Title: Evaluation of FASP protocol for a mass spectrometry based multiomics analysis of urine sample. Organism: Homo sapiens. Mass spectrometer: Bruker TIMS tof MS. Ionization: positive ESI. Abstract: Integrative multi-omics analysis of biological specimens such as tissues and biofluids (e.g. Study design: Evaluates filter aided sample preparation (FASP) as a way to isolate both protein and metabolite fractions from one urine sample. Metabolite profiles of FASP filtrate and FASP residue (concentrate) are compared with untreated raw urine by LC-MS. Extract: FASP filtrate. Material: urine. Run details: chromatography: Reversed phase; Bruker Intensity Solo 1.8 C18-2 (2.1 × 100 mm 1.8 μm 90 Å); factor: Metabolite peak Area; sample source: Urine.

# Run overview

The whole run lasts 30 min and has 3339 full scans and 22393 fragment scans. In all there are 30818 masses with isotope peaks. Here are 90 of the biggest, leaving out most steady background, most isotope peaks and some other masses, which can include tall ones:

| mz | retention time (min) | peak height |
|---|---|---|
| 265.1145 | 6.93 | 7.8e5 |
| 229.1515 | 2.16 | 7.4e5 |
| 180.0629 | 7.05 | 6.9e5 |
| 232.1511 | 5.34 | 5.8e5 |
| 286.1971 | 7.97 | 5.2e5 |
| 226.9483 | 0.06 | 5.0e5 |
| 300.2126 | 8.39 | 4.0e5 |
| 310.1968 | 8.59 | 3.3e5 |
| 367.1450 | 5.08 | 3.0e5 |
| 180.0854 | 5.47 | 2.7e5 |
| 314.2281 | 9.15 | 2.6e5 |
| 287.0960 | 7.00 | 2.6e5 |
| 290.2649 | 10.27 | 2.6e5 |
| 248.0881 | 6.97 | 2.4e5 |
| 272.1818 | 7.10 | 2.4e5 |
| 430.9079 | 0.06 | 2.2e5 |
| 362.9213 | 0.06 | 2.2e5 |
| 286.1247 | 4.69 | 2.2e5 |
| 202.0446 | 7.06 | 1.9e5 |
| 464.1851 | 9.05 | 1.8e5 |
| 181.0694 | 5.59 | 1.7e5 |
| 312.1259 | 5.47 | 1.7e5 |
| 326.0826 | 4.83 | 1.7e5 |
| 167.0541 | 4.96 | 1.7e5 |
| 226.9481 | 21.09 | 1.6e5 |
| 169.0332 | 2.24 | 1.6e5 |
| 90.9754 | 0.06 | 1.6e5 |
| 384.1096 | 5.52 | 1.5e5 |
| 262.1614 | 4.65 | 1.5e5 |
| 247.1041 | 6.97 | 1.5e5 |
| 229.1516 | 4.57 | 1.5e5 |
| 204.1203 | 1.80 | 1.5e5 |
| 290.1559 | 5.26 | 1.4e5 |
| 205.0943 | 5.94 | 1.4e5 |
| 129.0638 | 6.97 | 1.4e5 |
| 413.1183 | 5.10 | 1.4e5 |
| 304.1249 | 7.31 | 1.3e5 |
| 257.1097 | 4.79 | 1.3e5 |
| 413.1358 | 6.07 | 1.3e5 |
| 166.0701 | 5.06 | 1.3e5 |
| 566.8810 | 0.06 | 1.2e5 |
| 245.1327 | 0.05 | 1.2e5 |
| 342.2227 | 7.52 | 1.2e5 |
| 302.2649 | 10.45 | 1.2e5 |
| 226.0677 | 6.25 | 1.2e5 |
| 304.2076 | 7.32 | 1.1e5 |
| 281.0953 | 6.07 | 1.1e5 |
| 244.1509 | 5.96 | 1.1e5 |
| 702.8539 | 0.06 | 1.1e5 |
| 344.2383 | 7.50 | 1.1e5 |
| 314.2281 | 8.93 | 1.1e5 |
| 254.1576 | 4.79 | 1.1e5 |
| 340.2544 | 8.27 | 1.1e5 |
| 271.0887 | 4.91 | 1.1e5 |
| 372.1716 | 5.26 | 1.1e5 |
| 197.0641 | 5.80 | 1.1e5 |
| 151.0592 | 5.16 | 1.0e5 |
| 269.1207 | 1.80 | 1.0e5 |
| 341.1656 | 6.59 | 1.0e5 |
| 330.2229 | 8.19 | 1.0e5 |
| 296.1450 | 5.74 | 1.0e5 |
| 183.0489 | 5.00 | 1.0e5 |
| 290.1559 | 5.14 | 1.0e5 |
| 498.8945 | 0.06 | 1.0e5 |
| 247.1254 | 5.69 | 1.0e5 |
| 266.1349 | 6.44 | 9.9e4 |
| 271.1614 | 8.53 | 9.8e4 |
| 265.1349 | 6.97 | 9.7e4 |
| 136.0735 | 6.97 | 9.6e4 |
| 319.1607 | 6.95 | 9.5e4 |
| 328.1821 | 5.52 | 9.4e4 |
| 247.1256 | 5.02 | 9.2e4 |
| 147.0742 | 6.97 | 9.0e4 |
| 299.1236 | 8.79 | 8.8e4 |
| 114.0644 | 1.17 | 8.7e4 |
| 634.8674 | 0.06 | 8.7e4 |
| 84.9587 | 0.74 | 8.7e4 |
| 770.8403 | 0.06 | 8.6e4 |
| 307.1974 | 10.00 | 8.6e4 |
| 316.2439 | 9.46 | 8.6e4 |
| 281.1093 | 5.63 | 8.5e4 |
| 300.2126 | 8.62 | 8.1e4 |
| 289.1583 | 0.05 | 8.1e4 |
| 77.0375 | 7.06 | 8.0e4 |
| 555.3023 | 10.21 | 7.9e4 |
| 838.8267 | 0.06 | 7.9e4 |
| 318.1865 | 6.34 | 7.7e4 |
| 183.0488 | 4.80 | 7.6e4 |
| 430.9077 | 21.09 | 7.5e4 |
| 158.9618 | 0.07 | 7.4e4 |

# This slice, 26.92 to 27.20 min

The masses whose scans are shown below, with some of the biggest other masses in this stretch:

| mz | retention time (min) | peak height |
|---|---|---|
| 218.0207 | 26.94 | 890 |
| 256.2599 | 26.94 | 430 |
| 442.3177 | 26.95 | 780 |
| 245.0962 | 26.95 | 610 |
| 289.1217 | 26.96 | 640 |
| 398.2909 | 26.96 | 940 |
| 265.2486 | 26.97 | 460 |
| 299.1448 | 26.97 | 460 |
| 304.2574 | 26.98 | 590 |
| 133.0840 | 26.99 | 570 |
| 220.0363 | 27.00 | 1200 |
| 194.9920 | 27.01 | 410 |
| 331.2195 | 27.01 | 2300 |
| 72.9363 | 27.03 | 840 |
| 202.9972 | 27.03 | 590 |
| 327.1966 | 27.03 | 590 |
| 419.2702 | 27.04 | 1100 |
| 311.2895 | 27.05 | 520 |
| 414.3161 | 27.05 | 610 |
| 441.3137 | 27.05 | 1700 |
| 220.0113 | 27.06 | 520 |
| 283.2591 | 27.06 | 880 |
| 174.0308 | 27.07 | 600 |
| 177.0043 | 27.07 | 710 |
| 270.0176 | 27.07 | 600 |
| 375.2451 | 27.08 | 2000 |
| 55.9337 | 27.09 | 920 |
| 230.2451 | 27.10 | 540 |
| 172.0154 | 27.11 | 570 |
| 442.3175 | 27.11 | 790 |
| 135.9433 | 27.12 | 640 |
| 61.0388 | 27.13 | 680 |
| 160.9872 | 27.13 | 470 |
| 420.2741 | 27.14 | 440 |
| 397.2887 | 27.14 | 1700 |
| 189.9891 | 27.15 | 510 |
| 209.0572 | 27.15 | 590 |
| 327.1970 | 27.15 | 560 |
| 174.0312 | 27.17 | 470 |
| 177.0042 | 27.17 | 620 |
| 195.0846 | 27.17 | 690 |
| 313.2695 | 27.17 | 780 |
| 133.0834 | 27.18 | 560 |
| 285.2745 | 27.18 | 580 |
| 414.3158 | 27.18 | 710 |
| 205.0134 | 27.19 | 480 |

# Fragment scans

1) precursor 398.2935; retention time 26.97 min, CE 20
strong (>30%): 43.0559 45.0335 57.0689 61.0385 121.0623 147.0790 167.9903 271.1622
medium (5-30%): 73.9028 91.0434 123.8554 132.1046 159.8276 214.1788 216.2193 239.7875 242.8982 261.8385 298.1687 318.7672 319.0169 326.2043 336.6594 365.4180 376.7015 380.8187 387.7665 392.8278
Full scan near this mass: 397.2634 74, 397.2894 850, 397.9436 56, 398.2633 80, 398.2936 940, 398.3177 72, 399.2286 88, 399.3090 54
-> Ion formula probably C23H41O5+. What was isolated is the M+1 isotope of that ion.

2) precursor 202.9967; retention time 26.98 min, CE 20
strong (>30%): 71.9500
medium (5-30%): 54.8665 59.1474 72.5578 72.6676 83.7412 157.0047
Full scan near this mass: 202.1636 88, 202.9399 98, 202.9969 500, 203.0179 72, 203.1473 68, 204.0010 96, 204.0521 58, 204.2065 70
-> Reads as inorganic or metal-containing ion. This scan alone may not settle the call.

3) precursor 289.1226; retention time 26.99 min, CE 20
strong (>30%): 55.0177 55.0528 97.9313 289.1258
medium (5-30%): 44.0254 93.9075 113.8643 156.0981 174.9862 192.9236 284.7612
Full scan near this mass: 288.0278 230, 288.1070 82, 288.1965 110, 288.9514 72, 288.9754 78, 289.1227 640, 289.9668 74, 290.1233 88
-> Low-mass fragments fit 55.0528 C4H7+, 55.0177 C3H3O+.

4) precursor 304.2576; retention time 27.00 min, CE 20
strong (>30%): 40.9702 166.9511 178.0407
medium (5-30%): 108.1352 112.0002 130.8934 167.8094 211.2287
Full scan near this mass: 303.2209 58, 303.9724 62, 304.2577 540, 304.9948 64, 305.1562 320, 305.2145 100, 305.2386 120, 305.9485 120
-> Ion formula probably C18H35NNaO+. This ion alone may not settle the call. Much of the strong signal is not assigned to this ion.

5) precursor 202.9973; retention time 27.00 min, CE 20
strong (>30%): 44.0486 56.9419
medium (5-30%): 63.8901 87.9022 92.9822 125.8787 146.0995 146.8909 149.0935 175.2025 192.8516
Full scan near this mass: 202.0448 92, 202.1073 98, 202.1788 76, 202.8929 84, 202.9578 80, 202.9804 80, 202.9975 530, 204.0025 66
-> Reads as inorganic or metal-containing ion.

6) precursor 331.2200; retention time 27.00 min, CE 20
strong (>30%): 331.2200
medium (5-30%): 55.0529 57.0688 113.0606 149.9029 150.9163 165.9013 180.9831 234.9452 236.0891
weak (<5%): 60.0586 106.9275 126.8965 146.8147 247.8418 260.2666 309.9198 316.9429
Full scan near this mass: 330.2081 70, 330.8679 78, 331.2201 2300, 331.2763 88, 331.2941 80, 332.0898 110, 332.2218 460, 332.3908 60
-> Low-mass fragments fit 57.0688 C4H9+, 55.0529 C4H7+.

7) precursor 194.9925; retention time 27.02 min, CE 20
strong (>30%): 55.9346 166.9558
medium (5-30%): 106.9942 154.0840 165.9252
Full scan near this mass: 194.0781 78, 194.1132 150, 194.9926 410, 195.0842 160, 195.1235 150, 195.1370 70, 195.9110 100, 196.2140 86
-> Reads as inorganic or metal-containing ion.

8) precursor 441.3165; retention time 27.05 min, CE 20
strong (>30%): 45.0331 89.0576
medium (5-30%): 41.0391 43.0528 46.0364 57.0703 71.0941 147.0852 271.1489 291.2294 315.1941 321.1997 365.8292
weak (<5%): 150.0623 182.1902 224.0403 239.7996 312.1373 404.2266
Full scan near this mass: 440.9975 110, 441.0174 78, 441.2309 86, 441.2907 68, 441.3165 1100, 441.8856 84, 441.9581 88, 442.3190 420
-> Low-mass fragments fit 89.0576 C4H9O2+, 57.0703 C4H9+, 45.0331 C2H5O+, 43.0528 C3H7+, 41.0391 C3H5+.

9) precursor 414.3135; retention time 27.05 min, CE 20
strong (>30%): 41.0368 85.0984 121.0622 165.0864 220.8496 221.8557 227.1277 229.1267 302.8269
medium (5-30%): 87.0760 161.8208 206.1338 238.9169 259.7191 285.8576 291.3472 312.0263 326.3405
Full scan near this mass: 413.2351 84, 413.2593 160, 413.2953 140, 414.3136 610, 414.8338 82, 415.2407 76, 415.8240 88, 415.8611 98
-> Ion formula probably C23H44NO5+. This ion alone may not settle the call. Much of the strong signal is not assigned to this ion.

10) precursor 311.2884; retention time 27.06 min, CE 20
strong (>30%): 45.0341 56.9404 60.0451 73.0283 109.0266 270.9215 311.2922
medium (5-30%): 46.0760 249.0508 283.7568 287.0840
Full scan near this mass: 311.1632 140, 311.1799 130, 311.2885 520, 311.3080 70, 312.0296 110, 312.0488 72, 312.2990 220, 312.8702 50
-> Low-mass fragments fit 73.0283 C3H5O2+, 60.0451 C2H6NO+, 45.0341 C2H5O+.

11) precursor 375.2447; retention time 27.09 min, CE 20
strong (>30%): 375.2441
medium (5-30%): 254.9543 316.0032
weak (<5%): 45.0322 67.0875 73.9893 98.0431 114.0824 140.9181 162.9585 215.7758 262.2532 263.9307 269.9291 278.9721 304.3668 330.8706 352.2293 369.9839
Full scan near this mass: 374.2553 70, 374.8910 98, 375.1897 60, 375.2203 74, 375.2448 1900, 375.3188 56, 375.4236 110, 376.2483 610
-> Ion formula probably C21H36NaO4+. This ion alone may not settle the call.

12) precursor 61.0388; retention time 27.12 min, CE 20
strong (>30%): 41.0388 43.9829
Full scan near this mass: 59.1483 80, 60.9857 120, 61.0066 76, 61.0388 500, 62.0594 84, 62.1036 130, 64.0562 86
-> Composition CH5N2O+; not identified further. This scan alone may not settle the call. Much of the strong signal is not assigned to this ion.

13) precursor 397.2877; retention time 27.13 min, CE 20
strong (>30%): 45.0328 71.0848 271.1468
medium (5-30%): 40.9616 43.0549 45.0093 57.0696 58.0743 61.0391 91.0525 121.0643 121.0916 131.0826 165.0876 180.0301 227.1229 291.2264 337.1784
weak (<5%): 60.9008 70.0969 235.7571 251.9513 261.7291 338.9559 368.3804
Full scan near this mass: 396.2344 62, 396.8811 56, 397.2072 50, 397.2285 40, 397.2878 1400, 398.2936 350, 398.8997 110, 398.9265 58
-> Ion formula probably C23H41O5+. This scan alone may not settle the call. Much of the strong signal is not assigned to this ion.

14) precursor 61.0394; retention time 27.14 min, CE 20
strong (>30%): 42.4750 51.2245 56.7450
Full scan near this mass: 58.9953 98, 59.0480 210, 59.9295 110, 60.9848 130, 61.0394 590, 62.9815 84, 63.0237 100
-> Composition CH5N2O+; not identified further. This scan alone may not settle the call. Much of the strong signal is not assigned to this ion.

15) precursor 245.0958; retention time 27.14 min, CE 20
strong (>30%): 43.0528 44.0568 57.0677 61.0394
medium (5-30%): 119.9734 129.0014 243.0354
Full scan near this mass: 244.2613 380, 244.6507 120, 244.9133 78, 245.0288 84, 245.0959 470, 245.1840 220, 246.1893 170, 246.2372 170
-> Low-mass fragments fit 57.0677 C4H9+, 43.0528 C3H7+. The spectrum may be mixed.

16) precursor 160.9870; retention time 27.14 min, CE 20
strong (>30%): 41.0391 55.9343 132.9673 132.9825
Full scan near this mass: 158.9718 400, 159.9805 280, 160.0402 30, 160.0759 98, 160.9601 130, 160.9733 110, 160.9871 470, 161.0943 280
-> Reads as inorganic or metal-containing ion. The spectrum may be mixed.

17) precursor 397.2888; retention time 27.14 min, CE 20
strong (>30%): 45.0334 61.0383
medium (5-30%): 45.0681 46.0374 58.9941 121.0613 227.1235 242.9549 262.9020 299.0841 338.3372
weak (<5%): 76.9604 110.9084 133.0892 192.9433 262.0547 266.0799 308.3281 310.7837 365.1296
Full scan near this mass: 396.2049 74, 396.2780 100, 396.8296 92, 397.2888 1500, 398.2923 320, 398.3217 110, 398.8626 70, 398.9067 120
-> Ion formula probably C23H41O5+. This scan alone may not settle the call. Much of the strong signal is not assigned to this ion.

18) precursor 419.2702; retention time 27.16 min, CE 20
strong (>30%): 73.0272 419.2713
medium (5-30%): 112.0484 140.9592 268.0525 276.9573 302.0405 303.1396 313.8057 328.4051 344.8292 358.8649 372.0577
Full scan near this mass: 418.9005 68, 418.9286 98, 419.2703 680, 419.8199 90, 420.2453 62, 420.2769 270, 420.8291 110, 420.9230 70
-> Low-mass fragments fit 112.0484 C4H6N3O+, 73.0272 C3H5O2+.

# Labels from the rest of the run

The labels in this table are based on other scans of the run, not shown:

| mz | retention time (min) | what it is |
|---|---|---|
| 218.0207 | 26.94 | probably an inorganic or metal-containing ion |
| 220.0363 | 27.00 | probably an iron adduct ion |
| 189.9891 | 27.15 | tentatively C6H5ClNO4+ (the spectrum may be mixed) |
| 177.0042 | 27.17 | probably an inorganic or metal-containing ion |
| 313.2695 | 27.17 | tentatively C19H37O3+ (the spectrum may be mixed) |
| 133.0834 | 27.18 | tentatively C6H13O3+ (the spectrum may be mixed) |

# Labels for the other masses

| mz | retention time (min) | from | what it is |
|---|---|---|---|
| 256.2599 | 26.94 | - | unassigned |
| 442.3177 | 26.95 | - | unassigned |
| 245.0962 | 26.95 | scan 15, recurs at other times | unassigned (perhaps background, or a peak's tail) |
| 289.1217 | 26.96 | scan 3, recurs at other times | unassigned (perhaps background, or a peak's tail) |
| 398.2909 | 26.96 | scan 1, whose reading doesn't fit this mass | unassigned |
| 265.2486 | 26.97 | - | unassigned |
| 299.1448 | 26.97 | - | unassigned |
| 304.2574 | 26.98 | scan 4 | tentatively C18H35NNaO+ (the spectrum may be mixed) |
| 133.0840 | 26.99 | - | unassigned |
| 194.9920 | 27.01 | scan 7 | probably an inorganic or metal-containing ion |
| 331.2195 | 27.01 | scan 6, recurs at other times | unassigned (perhaps background, or a peak's tail) |
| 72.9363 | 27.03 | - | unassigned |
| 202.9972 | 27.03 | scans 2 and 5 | probably an inorganic or metal-containing ion |
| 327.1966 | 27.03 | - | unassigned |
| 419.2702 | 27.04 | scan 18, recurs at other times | unassigned (perhaps background, or a peak's tail) |
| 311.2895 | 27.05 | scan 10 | unassigned |
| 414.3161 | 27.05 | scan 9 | tentatively C23H44NO5+ (the spectrum may be mixed) |
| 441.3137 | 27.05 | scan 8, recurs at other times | unassigned (perhaps background, or a peak's tail) |
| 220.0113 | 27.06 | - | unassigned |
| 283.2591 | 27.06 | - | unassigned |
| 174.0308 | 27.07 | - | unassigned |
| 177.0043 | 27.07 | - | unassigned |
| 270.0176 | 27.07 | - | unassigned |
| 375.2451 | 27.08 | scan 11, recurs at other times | tentatively C21H36NaO4+ (perhaps background, or a peak's tail) |
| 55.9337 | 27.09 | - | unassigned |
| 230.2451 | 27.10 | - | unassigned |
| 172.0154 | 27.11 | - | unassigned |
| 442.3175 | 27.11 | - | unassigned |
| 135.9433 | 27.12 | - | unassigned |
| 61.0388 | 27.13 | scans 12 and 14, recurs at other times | probably CH5N2O+ (the spectrum may be mixed) (perhaps background, or a peak's tail) |
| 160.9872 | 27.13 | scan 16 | probably an inorganic or metal-containing ion |
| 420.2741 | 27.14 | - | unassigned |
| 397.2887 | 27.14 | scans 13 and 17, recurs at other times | tentatively C23H41O5+ (the spectrum may be mixed) (perhaps background, or a peak's tail) |
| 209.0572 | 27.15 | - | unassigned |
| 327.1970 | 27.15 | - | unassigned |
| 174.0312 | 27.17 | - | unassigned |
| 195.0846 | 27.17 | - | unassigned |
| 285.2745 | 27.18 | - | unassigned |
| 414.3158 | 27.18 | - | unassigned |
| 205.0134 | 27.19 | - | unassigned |